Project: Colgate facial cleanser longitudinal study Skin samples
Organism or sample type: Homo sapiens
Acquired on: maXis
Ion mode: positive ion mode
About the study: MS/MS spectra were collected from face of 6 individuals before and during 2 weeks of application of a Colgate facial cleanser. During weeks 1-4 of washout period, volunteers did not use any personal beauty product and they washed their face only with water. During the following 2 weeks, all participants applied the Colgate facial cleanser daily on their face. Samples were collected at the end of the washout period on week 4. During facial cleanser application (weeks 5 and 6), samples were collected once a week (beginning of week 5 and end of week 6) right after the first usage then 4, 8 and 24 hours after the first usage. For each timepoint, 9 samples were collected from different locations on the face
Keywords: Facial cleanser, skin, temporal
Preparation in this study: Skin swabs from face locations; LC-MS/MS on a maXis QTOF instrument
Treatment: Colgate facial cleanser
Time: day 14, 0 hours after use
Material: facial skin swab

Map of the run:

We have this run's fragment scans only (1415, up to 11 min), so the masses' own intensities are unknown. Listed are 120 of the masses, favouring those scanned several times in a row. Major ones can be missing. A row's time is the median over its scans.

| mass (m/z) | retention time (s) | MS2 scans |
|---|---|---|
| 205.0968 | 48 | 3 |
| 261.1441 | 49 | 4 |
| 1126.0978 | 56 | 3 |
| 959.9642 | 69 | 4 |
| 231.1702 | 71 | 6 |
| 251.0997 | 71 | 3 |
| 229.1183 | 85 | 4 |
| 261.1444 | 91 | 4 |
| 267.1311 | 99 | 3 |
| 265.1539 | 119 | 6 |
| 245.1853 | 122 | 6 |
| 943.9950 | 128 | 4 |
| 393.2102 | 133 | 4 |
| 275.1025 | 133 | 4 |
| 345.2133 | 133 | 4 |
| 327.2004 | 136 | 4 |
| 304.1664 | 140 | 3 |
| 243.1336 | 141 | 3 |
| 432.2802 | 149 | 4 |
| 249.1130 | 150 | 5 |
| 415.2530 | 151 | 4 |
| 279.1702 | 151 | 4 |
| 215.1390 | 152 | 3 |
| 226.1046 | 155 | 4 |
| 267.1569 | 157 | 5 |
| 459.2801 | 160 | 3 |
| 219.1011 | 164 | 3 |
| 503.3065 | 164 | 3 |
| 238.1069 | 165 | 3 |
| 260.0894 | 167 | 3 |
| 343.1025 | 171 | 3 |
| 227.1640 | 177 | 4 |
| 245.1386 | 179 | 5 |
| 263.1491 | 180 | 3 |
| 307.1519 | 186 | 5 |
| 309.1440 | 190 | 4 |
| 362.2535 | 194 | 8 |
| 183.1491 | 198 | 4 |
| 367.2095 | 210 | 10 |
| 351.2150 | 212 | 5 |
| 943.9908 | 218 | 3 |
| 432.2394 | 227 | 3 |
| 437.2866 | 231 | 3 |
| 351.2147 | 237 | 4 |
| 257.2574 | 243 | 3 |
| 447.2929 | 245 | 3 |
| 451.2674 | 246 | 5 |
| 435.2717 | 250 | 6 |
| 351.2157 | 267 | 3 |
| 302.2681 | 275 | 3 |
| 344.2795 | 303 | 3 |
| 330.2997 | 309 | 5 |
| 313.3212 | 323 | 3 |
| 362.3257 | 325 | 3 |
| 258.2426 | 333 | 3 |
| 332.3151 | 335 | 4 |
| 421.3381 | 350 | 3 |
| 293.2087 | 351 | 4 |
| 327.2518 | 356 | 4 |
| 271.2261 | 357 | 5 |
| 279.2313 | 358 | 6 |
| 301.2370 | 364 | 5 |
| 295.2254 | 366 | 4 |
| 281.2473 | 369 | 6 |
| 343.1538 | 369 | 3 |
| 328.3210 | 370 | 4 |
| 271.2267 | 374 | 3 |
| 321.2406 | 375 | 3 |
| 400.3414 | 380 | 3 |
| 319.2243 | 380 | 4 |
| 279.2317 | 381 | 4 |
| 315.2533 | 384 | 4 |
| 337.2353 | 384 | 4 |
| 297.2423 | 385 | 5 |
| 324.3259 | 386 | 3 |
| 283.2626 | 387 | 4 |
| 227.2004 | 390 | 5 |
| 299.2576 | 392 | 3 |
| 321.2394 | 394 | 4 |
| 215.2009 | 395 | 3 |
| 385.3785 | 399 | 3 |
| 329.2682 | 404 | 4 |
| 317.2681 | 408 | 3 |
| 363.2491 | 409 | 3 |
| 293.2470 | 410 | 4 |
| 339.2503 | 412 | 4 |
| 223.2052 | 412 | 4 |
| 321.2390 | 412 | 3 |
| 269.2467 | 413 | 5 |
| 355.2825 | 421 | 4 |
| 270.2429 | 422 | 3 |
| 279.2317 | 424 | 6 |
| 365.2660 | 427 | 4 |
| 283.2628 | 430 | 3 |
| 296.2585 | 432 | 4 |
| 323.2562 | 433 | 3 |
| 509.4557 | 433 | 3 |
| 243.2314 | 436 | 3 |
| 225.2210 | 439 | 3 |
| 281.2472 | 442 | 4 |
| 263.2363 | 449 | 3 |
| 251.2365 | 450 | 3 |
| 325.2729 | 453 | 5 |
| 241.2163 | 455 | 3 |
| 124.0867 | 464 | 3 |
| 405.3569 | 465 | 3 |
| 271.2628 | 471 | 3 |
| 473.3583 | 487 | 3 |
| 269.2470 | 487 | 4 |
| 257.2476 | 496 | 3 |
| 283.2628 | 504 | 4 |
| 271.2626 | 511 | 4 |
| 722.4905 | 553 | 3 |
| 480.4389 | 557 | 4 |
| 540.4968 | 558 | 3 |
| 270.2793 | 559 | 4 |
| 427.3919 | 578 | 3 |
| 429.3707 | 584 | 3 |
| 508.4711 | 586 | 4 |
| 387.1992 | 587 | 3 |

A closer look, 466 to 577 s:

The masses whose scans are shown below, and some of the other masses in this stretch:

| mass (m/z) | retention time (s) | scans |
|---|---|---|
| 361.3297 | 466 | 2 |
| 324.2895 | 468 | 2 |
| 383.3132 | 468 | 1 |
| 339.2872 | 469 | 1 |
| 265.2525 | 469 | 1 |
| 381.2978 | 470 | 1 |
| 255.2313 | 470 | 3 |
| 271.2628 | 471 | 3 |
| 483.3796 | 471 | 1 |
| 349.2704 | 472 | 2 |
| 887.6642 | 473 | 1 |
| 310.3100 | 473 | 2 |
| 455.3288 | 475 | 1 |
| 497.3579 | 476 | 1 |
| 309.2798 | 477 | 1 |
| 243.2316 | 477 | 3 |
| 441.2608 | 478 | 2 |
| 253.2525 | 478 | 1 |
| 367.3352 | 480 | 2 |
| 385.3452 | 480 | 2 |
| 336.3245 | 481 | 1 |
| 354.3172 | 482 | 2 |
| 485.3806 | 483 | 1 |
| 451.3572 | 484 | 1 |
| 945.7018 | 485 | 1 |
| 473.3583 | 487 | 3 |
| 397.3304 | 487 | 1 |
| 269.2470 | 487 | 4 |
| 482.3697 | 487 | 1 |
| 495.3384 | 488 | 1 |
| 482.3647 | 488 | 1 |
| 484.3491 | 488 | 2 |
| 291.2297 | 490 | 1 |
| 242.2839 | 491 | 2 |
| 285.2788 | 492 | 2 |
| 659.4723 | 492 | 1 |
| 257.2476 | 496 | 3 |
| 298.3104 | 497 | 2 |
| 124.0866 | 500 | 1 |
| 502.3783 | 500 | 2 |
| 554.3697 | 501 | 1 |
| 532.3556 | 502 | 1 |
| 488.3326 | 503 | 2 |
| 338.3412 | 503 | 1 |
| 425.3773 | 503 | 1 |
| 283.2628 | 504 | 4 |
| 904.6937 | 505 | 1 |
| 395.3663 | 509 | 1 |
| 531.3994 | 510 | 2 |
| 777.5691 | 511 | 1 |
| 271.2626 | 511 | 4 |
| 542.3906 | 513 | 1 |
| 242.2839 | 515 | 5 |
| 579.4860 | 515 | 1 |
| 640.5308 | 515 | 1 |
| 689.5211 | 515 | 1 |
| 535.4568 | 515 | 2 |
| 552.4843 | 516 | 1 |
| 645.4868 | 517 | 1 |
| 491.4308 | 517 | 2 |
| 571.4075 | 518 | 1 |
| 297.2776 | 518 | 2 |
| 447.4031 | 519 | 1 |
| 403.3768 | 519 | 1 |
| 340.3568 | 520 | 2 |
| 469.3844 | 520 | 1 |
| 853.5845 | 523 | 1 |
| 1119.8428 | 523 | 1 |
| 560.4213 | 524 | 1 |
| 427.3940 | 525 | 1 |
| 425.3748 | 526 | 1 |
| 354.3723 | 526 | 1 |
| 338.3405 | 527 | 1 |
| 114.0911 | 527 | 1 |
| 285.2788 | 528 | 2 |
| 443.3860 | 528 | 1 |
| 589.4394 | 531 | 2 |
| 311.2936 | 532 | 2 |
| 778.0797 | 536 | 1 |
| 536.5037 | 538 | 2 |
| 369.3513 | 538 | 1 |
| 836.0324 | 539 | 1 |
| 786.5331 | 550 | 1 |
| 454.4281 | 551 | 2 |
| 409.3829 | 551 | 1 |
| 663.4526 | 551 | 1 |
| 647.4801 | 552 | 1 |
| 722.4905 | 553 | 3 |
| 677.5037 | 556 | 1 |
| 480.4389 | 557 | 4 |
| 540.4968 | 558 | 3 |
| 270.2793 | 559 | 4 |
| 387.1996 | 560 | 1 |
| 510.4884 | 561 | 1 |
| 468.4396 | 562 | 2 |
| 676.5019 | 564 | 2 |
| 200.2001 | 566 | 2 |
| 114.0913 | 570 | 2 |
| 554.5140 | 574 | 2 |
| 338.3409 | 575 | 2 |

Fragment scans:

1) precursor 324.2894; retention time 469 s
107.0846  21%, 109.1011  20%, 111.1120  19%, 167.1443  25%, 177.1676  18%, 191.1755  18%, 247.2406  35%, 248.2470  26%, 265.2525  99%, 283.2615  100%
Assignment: Composition C20H38NO2+; not identified further. Estimated probability 0.98.
Peak formulas, by exact mass: 107.0846 = C8H11+; 109.1011 = C8H13+; 247.2406 = C18H31+; 265.2525 = C18H33O+; 283.2615 = C18H35O2+

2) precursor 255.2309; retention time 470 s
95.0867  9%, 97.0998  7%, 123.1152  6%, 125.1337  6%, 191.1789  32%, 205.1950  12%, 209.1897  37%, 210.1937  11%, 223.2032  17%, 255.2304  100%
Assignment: Composition C16H31O2+; not identified further. Estimated probability 1.00. Class: Fatty Acyls.
Peak formulas, by exact mass: 95.0867 = C7H11+; 97.0998 = C7H13+; 191.1789 = C14H23+; 205.1950 = C15H25+; 209.1897 = C14H25O+; 255.2304 = C16H31O2+ (precursor)

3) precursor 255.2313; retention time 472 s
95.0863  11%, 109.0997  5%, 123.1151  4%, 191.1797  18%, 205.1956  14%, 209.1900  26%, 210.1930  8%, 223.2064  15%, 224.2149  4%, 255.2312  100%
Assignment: Composition C16H31O2+; not identified further. Estimated probability 1.00.
Peak formulas, by exact mass: 95.0863 = C7H11+; 109.0997 = C8H13+; 191.1797 = C14H23+; 205.1956 = C15H25+; 209.1900 = C14H25O+; 223.2064 = C15H27O+; 255.2312 = C16H31O2+ (precursor)

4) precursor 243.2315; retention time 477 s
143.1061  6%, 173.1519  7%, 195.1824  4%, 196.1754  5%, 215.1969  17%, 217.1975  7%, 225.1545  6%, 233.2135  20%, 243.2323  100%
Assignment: Ion formula probably C15H31O2+.

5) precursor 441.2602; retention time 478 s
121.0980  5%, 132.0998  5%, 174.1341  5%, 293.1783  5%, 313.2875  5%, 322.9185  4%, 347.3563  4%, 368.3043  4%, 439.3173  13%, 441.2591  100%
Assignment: Ion formula probably C27H37O5+. This scan alone may not settle the call.

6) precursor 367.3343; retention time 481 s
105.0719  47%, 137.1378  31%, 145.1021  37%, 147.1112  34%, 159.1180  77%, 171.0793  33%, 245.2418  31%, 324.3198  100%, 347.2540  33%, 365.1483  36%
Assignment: Small ions: 147.1112 C6H15N2O2+, 145.1021 C11H13+.

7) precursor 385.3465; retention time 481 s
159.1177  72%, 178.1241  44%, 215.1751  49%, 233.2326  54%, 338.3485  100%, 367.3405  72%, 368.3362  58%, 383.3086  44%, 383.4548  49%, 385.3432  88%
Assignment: Ion formula probably C27H45O+. Some main peaks are unassigned, so the spectrum may be mixed.

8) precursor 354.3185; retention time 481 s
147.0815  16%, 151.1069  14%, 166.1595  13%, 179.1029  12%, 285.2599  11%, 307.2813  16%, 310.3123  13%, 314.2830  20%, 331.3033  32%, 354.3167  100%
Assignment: Small ions: 166.1595 C11H20N+, 151.1069 C5H15N2O3+.

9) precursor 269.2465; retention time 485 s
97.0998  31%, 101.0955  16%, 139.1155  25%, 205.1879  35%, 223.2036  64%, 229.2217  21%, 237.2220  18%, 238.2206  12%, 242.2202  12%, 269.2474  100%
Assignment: Likely the lipid FA 15:1 ethyl ester (C17H32O2, [M+H]+).

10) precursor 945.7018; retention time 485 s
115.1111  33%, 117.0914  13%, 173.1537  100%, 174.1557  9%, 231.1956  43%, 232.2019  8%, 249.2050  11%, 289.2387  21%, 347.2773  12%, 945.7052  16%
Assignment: Ion formula probably C49H101O16+. Estimated probability 0.53.
Possible structures for C49H100O16 [M+H]+ (probability): CCCCOC(C)COC(C)COC(C)COC(C)COC(C)COC(C)COC(C)COC(C)COC(C)COC(C)COC(C)COC(C)COC(C)COC(C)COC(C)CO 11%; CCCCOCC(C)OCC(C)OCC(C)OCC(C)OCC(C)OCC(C)OCC(C)OCC(C)OCC(C)OCC(C)OCC(C)OCC(C)OCC(C)OCC(C)OCC(C)O (in silico) 7%; CC(C)COC(C)COC(C)COC(C)COC(C)COC(C)COC(C)COC(C)COC(C)COC(C)COC(C)COC(C)COC(C)COC(C)COC(C)COC(C)CO 6%; other 76%
Peak formulas, by exact mass: 115.1111 = C7H15O+; 117.0914 = C6H13O2+; 173.1537 = C10H21O2+; 231.1956 = C13H27O3+; 249.2050 = C13H29O4+; 289.2387 = C16H33O4+; 347.2773 = C19H39O5+; 945.7052 = C49H101O16+ (precursor)

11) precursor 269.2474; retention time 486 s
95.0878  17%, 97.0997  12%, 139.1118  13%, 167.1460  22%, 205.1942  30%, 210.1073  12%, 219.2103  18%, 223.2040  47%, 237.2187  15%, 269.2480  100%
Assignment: C17H33O2+; most likely C17H32O2 as [M+H]+. No structure assigned. Estimated probability 0.89.
Peak formulas, by exact mass: 97.0997 = C7H13+; 139.1118 = C9H15O+; 205.1942 = C15H25+; 219.2103 = C16H27+; 223.2040 = C15H27O+; 269.2480 = C17H33O2+ (precursor)

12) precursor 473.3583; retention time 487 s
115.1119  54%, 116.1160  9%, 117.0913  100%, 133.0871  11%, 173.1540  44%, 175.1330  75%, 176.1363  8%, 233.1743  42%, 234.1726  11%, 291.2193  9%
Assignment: Unassigned.

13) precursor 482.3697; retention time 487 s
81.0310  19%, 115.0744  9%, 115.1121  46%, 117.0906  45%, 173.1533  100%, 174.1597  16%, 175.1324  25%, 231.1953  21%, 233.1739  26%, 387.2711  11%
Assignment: Small ions: 174.1597 C8H20N3O+. Formula candidates: C24H52NO8+, score 0.34.

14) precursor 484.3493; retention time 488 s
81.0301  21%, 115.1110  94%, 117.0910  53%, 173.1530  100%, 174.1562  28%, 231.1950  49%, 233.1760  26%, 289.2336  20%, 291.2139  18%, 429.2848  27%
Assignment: C23H50NO9+; most likely C23H46O9 as [M+NH4]+. No structure assigned. This scan alone may not settle the call. Estimated probability 0.72.
Peak formulas, by exact mass: 115.1110 = C7H15O+; 117.0910 = C6H13O2+; 173.1530 = C10H21O2+; 231.1950 = C13H27O3+; 233.1760 = C12H25O4+; 291.2139 = C15H31O5+

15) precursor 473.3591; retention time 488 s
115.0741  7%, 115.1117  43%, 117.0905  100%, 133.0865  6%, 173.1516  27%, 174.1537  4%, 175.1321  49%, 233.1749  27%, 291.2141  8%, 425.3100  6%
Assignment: Ion formula probably C30H49O4+. This scan alone may not settle the call. Estimated probability 0.74.
Peak formulas, by exact mass: 115.0741 = C6H11O2+; 115.1117 = C7H15O+; 117.0905 = C6H13O2+; 175.1321 = C9H19O3+; 233.1749 = C12H25O4+

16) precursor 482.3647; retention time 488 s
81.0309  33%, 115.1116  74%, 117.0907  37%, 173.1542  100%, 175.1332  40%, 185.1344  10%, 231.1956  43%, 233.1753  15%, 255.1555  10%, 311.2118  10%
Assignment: Small ions: 173.1542 C10H21O2+.

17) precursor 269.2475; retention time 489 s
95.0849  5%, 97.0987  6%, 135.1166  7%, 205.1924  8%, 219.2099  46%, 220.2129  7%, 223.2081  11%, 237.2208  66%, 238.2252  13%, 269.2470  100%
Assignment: Tentatively the lipid FA 16:1 methyl ester (C17H32O2, [M+H]+). Estimated probability 0.59.
Peak formulas, by exact mass: 95.0849 = C7H11+; 135.1166 = C10H15+; 219.2099 = C16H27+; 237.2208 = C16H29O+; 269.2470 = C17H33O2+ (precursor)

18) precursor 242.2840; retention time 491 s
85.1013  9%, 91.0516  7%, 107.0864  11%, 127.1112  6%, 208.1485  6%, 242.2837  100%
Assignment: Composition C16H36N+; not identified further.

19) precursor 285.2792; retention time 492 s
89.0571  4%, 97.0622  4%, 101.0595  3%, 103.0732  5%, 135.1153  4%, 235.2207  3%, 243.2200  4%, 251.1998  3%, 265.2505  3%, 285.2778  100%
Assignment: Composition C18H37O2+; not identified further. This scan alone may not settle the call.

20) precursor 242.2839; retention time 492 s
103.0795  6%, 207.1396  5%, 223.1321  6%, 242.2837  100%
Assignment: Composition C16H36N+; not identified further.

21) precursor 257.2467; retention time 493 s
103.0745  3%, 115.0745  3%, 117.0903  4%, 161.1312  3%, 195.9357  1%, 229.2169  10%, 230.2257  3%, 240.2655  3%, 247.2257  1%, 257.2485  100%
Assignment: [M+H]+ of C16H32O2; a weak lead is Ethyl myristate, CCCCCCCCCCCCCC(=O)OCC or something close to it. Estimated probability 0.53. Class: Fatty Acyls.
Peak formulas, by exact mass: 103.0745 = C5H11O2+; 115.0745 = C6H11O2+; 117.0903 = C6H13O2+; 229.2169 = C14H29O2+; 257.2485 = C16H33O2+ (precursor)

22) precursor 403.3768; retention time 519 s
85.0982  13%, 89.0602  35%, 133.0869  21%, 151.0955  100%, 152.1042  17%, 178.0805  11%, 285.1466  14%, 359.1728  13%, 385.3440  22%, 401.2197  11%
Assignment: [M+H]+ of C24H50O4; a weak lead is 2-[2-(2-octadecoxyethoxy)ethoxy]ethanol, CCCCCCCCCCCCCCCCCCOCCOCCOCCO or something close to it. This scan alone may not settle the call. Estimated probability 0.64.
Peak formulas, by exact mass: 151.0955 = C6H15O4+

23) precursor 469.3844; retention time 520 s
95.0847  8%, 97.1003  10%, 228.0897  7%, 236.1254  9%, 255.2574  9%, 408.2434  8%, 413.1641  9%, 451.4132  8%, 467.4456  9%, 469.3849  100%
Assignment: Ion formula probably C26H54NaO5+. This ion alone may not settle the call.

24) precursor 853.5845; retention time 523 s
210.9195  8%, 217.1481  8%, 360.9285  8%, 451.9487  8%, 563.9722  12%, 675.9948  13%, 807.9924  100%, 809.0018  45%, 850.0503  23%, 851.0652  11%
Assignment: Ion formula probably C42H86NaO15+. This ion alone may not settle the call. Some main peaks are unassigned, so the spectrum may be mixed.

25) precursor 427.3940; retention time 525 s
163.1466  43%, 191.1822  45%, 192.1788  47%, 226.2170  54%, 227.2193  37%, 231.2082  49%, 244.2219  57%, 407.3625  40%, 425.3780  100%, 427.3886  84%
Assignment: Not annotated.

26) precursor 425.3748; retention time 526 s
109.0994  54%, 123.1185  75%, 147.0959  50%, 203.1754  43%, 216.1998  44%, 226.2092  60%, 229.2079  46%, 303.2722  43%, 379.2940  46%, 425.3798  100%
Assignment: Ion formula probably C30H49O+. This scan alone may not settle the call. Some main peaks are unassigned, so the spectrum may be mixed.

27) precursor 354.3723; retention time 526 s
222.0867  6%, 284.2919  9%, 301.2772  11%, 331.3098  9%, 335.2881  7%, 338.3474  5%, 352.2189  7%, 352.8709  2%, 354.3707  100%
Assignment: Ion formula probably C23H48NO+. This scan alone may not settle the call.

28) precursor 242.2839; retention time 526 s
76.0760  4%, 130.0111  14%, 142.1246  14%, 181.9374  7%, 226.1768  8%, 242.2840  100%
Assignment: Composition C16H36N+; not identified further.

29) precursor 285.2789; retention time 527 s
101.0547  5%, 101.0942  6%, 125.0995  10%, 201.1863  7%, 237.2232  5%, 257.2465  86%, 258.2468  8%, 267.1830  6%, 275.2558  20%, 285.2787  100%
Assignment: [M+H]+ of C18H36O2; a weak lead is ethyl hexadecanoate, CCCCCCCCCCCCCCCC(=O)OCC or something close to it. Estimated probability 0.56. Class: Fatty Acyls. This scan alone may not settle the call.
Peak formulas, by exact mass: 257.2465 = C16H33O2+; 285.2787 = C18H37O2+ (precursor)

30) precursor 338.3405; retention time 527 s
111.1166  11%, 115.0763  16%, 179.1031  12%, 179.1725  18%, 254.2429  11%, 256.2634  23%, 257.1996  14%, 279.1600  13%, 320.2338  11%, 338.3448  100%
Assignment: Small ions: 115.0763 C6H11O2+, 111.1166 C8H15+.

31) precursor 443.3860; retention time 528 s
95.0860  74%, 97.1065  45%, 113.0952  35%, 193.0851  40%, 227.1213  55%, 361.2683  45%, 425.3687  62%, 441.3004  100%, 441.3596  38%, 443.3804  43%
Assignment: Composition C30H51O2+; not identified further. This scan alone may not settle the call.

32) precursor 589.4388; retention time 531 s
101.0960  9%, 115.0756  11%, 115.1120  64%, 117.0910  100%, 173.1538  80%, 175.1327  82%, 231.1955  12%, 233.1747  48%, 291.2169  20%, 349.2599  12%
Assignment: Formula candidates: C31H61N2O8+, score 0.11.

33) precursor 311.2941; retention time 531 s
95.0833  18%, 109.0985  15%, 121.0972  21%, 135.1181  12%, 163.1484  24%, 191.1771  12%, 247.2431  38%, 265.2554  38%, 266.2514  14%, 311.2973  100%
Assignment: Unassigned.

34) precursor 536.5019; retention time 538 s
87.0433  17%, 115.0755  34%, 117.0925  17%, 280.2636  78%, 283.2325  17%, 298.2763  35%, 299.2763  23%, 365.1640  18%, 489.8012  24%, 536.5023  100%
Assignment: Ion formula probably C34H66NO3+.

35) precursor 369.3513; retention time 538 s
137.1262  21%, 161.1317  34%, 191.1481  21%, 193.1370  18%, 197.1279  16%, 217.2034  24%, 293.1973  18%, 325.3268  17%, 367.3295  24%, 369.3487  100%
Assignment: Ion formula probably C27H45+. This scan alone may not settle the call. Some main peaks are unassigned, so the spectrum may be mixed.

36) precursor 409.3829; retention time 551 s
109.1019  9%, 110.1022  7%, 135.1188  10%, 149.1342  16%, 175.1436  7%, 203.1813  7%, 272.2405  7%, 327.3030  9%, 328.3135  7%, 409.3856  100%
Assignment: Composition C30H49+; not identified further. This scan alone may not settle the call.

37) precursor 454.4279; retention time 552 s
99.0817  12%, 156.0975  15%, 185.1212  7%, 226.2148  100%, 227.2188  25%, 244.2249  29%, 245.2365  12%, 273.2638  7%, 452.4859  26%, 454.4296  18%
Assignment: Ion formula probably C28H56NO3+. This scan alone may not settle the call. Estimated probability 0.80.
Peak formulas, by exact mass: 226.2148 = C14H28NO+; 244.2249 = C14H30NO2+; 454.4296 = C28H56NO3+ (precursor)

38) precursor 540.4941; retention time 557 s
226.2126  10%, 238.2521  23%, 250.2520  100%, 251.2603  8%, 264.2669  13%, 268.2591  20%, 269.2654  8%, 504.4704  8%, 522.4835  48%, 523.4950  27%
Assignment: Composition C33H66NO4+; not identified further. Estimated probability 1.00.
Peak formulas, by exact mass: 238.2521 = C16H32N+; 250.2520 = C17H32N+; 264.2669 = C18H34N+; 522.4835 = C33H64NO3+

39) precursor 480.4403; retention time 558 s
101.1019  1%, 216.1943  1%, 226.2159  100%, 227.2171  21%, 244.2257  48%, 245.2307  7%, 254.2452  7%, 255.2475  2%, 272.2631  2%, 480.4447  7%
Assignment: Composition C30H58NO3+; not identified further. Estimated probability 0.98.
Peak formulas, by exact mass: 226.2159 = C14H28NO+; 244.2257 = C14H30NO2+; 480.4447 = C30H58NO3+ (precursor)

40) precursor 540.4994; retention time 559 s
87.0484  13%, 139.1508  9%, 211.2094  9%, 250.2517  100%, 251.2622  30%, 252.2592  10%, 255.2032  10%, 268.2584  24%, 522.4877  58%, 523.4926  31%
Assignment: Composition C33H66NO4+; not identified further. Estimated probability 1.00.
Peak formulas, by exact mass: 250.2517 = C17H32N+; 522.4877 = C33H64NO3+

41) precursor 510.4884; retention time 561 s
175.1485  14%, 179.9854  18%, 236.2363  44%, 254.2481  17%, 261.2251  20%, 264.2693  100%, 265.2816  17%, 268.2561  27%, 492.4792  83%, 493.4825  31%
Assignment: C32H64NO3+; most likely C32H63NO3 as [M+H]+. No structure assigned. Estimated probability 0.79.
Peak formulas, by exact mass: 175.1485 = C13H19+; 236.2363 = C16H30N+; 254.2481 = C16H32NO+; 264.2693 = C18H34N+; 492.4792 = C32H62NO2+

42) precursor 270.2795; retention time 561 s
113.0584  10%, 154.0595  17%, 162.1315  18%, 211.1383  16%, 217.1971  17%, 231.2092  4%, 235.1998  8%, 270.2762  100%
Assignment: Ion formula probably C17H36NO+. This scan alone may not settle the call.

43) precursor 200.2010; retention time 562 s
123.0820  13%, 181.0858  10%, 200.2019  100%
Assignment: Composition C12H26NO+; not identified further. This scan alone may not settle the call.

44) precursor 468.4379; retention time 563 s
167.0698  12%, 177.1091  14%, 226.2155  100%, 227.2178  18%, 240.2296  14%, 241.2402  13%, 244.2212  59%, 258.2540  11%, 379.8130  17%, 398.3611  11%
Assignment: Ion formula probably C29H58NO3+. This scan alone may not settle the call.

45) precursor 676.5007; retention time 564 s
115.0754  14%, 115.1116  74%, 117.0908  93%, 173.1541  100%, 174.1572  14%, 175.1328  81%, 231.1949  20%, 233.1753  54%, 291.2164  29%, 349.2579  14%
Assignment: Formula candidates: C36H70NO10+, score 0.13.

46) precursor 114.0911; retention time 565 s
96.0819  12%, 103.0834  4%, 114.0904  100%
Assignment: Ion formula probably C6H12NO+. May be an in-source fragment. Estimated probability 0.70.
Peak formulas, by exact mass: 96.0819 = C6H10N+; 114.0904 = C6H12NO+ (precursor)

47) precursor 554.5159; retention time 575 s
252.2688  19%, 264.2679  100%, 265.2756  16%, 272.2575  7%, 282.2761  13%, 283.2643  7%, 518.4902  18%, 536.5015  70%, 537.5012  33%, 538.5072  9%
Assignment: C34H68NO4+; most likely C34H67NO4 as [M+H]+. No structure assigned. Estimated probability 0.96.
Peak formulas, by exact mass: 252.2688 = C17H34N+; 264.2679 = C18H34N+; 272.2575 = C16H34NO2+; 283.2643 = C18H35O2+; 518.4902 = C34H64NO2+; 536.5015 = C34H66NO3+

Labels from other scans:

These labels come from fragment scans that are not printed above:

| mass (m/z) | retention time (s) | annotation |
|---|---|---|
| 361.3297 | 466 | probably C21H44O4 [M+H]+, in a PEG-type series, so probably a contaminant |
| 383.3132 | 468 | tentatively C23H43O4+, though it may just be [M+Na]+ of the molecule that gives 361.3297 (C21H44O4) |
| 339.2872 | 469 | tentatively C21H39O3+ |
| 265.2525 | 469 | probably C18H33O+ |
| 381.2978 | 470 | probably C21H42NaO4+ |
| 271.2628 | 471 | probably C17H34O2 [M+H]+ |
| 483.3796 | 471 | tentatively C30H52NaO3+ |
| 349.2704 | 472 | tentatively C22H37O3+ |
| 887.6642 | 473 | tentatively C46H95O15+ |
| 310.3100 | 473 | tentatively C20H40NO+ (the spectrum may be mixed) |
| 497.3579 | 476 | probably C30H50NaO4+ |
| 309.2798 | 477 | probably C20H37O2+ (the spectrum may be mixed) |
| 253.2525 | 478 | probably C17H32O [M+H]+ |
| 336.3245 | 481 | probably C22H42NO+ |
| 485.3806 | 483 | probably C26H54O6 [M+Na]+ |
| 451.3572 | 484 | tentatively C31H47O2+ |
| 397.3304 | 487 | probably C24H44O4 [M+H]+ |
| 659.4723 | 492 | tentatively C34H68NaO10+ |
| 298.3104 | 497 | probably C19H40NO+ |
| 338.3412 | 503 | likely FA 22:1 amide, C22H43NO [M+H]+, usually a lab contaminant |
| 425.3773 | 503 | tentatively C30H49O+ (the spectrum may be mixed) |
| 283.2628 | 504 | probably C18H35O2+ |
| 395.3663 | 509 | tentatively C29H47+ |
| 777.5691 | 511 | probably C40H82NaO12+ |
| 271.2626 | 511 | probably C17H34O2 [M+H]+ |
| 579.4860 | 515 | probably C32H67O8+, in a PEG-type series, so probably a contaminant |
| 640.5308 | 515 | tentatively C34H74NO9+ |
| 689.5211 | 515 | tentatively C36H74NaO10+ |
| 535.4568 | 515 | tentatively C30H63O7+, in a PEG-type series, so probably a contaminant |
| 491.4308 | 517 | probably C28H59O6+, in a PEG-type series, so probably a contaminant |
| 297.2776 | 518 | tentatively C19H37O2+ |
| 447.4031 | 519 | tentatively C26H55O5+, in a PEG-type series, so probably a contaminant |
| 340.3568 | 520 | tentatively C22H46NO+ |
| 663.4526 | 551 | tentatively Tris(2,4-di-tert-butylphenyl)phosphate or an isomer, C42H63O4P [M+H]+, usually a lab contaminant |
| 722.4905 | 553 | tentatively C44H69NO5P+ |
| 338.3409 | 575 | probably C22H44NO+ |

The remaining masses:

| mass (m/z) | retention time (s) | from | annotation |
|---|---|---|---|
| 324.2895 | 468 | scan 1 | C20H38NO2+ |
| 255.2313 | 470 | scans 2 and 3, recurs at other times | C16H31O2+ (perhaps background, or a peak's tail) |
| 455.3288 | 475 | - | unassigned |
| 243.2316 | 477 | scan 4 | tentatively C15H31O2+ |
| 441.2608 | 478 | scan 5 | tentatively C27H37O5+ |
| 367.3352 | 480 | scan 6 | unassigned |
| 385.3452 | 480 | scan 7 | tentatively C27H45O+ (the spectrum may be mixed) |
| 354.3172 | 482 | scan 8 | unassigned |
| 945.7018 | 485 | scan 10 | tentatively C49H101O16+ |
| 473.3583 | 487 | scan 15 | tentatively C30H49O4+ |
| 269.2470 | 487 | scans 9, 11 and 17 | likely FA 15:1 ethyl ester, C17H32O2 [M+H]+ |
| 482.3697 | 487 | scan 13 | unassigned |
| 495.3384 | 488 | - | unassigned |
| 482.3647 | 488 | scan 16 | unassigned |
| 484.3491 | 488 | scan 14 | probably C23H46O9 [M+NH4]+ |
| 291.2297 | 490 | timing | probably [M+Na]+ of the molecule that gives 269.2470 (likely FA 15:1 ethyl ester) |
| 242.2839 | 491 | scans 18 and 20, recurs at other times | probably C16H36N+ (perhaps background, or a peak's tail) |
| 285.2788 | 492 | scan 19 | probably C18H37O2+ |
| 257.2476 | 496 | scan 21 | tentatively Ethyl myristate or an isomer, C16H32O2 [M+H]+ |
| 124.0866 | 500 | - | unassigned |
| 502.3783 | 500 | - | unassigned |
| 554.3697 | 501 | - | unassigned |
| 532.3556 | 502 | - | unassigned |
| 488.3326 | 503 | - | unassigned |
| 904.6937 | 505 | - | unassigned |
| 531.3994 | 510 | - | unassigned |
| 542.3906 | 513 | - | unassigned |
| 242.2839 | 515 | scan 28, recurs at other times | probably C16H36N+ (perhaps background, or a peak's tail) |
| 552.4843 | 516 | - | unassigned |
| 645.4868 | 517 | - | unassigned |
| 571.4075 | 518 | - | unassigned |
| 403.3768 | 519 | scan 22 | tentatively 2-[2-(2-octadecoxyethoxy)ethoxy]ethanol or an isomer, C24H50O4 [M+H]+, usually a lab contaminant |
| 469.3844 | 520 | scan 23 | tentatively C26H54NaO5+ |
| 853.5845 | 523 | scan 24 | tentatively C42H86NaO15+ (the spectrum may be mixed) |
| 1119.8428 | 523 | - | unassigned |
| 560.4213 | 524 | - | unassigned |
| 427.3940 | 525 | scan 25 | unassigned |
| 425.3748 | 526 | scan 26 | tentatively C30H49O+ (the spectrum may be mixed) |
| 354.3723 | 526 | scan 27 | tentatively C23H48NO+ |
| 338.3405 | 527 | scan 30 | unassigned |
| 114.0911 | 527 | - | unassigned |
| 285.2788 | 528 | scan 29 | tentatively ethyl hexadecanoate or an isomer, C18H36O2 [M+H]+ |
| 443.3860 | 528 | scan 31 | probably C30H51O2+ |
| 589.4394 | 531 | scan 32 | unassigned |
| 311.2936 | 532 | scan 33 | unassigned |
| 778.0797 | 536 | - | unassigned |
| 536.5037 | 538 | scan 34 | tentatively C34H66NO3+ |
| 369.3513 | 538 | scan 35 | tentatively C27H45+ (the spectrum may be mixed) |
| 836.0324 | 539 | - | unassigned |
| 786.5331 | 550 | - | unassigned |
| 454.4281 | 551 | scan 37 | tentatively C28H56NO3+ |
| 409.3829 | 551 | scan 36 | probably C30H49+ |
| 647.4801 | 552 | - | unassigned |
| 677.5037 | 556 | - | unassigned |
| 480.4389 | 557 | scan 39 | C30H58NO3+ |
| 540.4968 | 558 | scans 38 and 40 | C33H66NO4+ |
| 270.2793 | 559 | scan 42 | tentatively C17H36NO+ |
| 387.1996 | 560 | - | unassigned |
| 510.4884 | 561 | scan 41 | probably C32H63NO3 [M+H]+ |
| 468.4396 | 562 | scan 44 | tentatively C29H58NO3+ |
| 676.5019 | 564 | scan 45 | unassigned |
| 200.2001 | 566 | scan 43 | probably C12H26NO+ |
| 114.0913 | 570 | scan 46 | tentatively C6H12NO+ |
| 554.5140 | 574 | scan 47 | probably C34H67NO4 [M+H]+ |

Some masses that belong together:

- At 487 s, 2 masses probably come from one molecule, likely FA 15:1 ethyl ester (C17H32O2): 269.2470 [M+H]+ and 291.2297 [M+Na]+.